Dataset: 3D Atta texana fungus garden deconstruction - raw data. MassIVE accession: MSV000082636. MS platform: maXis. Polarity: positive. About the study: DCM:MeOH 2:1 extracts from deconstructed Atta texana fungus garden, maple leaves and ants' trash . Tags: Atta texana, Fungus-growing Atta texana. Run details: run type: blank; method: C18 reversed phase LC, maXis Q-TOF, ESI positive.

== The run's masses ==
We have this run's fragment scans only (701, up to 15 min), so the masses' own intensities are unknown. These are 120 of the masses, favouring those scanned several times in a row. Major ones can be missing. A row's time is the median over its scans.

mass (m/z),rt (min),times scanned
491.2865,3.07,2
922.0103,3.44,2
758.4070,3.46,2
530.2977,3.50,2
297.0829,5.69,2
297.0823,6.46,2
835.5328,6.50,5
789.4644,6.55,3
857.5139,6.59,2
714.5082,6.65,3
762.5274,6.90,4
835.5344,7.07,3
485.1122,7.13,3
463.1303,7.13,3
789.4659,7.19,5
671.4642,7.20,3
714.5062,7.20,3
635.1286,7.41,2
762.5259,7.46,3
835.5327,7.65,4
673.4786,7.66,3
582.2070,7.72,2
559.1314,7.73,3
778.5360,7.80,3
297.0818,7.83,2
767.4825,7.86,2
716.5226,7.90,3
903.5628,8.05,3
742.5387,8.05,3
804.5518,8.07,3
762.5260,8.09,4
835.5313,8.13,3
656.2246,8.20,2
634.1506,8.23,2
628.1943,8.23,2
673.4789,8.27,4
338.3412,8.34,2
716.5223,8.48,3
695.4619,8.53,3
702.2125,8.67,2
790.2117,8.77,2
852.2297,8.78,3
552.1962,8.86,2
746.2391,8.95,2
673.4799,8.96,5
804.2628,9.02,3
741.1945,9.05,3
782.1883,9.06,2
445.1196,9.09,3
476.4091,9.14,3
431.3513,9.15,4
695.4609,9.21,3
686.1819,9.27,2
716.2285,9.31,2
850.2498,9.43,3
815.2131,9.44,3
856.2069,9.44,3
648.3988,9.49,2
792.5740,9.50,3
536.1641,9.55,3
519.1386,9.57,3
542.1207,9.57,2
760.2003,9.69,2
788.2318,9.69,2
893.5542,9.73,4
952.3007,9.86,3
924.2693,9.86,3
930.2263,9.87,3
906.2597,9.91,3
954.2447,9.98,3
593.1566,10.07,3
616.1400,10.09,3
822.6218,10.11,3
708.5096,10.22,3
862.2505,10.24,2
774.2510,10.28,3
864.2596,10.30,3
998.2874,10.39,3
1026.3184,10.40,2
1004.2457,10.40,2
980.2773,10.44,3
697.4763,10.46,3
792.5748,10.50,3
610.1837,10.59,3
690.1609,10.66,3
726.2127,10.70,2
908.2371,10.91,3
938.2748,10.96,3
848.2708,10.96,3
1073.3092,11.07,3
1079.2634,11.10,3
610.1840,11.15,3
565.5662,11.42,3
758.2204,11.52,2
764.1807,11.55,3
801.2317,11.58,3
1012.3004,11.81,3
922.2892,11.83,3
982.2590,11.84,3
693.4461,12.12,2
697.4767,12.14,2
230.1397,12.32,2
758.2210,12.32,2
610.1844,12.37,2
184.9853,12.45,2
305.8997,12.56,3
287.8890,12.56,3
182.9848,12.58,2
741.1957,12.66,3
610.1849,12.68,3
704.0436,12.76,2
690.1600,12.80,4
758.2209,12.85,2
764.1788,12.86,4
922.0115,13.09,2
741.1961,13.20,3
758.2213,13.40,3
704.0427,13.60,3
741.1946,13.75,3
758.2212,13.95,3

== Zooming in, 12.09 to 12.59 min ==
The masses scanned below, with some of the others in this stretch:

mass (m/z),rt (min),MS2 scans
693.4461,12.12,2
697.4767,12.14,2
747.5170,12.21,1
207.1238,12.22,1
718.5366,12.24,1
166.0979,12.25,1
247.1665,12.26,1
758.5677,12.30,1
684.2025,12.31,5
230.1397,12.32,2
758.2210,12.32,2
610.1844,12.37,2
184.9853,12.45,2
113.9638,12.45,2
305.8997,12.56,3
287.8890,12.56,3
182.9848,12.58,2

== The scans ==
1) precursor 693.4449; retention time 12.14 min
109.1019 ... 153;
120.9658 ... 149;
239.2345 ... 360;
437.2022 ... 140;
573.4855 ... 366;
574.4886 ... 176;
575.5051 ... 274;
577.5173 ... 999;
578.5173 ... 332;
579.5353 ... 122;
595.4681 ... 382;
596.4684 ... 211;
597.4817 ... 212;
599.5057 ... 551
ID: The ion is C37H67NaO8P+. Much of the strong signal is not assigned to this ion.

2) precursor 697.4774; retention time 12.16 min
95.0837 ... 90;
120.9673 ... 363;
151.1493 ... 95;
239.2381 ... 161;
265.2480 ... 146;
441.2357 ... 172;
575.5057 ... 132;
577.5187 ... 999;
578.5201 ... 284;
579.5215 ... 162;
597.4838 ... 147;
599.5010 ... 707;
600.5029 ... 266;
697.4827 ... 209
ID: Ion C37H71NaO8P+, likely [M+Na]+ of C37H71O8P; structure open. Confidence 0.98. Likely class: Glycerophospholipids.
Fragment ions: 441.2357 = C21H39NaO6P+ | 577.5187 = C35H70NaO4+ | 599.5010 = C37H68NaO4+ (loss of H3PO4) | 697.4827 = C37H71NaO8P+ precursor

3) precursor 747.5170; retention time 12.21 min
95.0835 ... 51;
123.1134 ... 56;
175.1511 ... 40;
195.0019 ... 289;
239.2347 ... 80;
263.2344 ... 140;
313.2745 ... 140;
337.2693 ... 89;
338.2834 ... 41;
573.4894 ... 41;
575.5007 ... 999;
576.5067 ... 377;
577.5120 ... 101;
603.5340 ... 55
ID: Ion C40H76O10P+, likely [M+H]+ of C40H75O10P; structure open. Confidence 0.83. Likely class: Glycerophospholipids. A better scan would help confirm this.
Fragment ions: 313.2745 = C19H37O3+ | 573.4894 = C37H65O4+ | 575.5007 = C37H67O4+ | 603.5340 = C39H71O4+

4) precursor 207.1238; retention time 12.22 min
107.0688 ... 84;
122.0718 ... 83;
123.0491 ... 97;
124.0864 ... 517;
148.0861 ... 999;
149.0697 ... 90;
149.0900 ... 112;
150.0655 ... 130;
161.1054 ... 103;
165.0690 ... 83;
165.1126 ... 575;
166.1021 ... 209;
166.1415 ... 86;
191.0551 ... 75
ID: Ion C10H15N4O+, likely [M+H]+ of C10H14N4O; structure open. A better scan would help confirm this. Confidence 0.84.
Fragment ions: 122.0718 = C6H8N3+ (loss of C4H7NO) | 124.0864 = C6H10N3+ (loss of C4H5NO) | 148.0861 = C8H10N3+ (loss of C2H5NO) | 150.0655 = C7H8N3O+ (loss of C3H7N) | 165.1126 = C8H13N4+ (loss of C2H2O)

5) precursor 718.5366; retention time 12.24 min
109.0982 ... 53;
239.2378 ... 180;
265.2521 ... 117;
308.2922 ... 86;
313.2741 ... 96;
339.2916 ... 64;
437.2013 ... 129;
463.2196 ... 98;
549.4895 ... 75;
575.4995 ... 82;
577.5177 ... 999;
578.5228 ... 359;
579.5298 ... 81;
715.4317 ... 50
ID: Level 3: PE 34:1 | C39H76NO8P | [M+H]+.
Fragment ions: 239.2378 = C16H31O+ | 265.2521 = C18H33O+ | 313.2741 = C19H37O3+ | 577.5177 = C37H69O4+

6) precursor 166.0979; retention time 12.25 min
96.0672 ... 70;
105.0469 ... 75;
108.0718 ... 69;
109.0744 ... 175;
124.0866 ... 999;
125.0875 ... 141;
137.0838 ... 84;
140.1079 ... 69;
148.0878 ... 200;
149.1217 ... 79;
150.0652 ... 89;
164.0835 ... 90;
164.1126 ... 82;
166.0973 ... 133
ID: Ion C8H12N3O+, likely [M+H]+ of C8H11N3O; structure open. A better scan would help confirm this. Confidence 0.84.
Fragment ions: 124.0866 = C6H10N3+ (loss of C2H2O) | 150.0652 = C7H8N3O+ (loss of CH4) | 166.0973 = C8H12N3O+ precursor

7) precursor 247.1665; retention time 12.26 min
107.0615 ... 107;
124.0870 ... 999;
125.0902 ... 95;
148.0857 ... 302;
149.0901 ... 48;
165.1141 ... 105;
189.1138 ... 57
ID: Tentative composition C12H19N6+. Confidence 0.74.
Fragment ions: 124.0870 = C6H10N3+ | 165.1141 = C8H13N4+ (loss of C4H6N2) | 189.1138 = C10H13N4+ (loss of C2H6N2)

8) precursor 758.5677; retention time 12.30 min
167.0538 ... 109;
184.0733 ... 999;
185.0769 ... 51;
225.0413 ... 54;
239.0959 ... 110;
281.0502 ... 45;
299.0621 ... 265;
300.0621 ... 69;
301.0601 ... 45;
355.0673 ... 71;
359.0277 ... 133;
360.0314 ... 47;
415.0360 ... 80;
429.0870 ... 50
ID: Lipid: PC 34:2 (C42H80NO8P, [M+H]+). Only the total of carbons and double bonds is known.
Fragment ions: 184.0733 = C5H15NO4P+

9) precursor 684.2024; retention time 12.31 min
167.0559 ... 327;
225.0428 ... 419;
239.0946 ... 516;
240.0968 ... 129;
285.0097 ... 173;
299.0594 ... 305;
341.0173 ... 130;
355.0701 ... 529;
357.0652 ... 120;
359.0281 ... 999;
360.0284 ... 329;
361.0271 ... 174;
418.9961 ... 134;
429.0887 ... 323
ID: Reads as siloxane background ion. Confidence 0.95.

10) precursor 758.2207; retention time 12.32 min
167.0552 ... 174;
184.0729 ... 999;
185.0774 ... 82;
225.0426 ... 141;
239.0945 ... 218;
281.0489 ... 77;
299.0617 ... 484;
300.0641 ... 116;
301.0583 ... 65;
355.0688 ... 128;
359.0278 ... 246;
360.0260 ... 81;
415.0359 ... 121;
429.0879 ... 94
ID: Reads as siloxane background ion. Confidence 0.95.

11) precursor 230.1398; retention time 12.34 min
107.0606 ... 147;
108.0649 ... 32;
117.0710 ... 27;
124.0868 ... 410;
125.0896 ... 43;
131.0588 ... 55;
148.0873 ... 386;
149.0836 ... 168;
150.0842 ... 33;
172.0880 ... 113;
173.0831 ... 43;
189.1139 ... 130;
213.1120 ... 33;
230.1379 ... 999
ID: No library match. No formula scored well. By mass alone: 124.0868 C6H10N3+, 107.0606 C6H7N2+.

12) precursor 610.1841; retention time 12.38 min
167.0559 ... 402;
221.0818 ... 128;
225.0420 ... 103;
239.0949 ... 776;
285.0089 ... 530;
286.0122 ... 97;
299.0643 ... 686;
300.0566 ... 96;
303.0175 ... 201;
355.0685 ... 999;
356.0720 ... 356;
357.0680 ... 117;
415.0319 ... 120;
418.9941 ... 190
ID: Reads as siloxane background ion. Confidence 0.95.

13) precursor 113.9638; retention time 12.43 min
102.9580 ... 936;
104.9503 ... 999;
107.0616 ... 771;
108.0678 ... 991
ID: Reads as inorganic or metal-containing ion. A better scan would help confirm this. Confidence 0.78.

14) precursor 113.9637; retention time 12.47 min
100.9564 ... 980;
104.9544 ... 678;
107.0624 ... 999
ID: Reads as inorganic or metal-containing ion. A better scan would help confirm this. Confidence 0.76.

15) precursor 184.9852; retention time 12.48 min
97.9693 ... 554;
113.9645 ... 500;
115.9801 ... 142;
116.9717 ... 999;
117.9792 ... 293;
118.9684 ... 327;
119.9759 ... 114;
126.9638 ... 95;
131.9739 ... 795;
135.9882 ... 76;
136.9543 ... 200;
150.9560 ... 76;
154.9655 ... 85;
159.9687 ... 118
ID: Reads as inorganic or metal-containing ion. Confidence 0.80.

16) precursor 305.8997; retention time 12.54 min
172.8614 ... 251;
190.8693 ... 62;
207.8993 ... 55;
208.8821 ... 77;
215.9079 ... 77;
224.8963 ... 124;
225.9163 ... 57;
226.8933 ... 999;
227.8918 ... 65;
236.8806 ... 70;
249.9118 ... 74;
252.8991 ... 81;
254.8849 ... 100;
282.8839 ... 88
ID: Reads as inorganic or metal-containing ion. Confidence 0.65.

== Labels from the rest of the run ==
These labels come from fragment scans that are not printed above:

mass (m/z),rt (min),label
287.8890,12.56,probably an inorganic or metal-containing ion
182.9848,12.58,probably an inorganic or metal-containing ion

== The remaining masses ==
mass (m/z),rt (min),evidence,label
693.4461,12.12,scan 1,probably C37H67NaO8P+ (the spectrum may be mixed)
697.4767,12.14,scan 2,probably C37H71O8P [M+Na]+
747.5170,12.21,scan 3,probably C40H75O10P [M+H]+
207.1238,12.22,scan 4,probably C10H14N4O [M+H]+
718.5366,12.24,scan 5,"PE 34:1, C39H76NO8P [M+H]+"
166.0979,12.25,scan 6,probably C8H11N3O [M+H]+
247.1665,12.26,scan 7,tentatively C12H19N6+
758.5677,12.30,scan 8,"PC 34:2, C42H80NO8P [M+H]+"
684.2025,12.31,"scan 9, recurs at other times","probably a siloxane background ion (perhaps background, or a peak's tail)"
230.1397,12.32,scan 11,unlabelled
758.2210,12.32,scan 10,probably a siloxane background ion
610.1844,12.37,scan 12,probably a siloxane background ion
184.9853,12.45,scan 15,probably an inorganic or metal-containing ion
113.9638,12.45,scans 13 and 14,probably an inorganic or metal-containing ion
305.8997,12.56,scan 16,probably an inorganic or metal-containing ion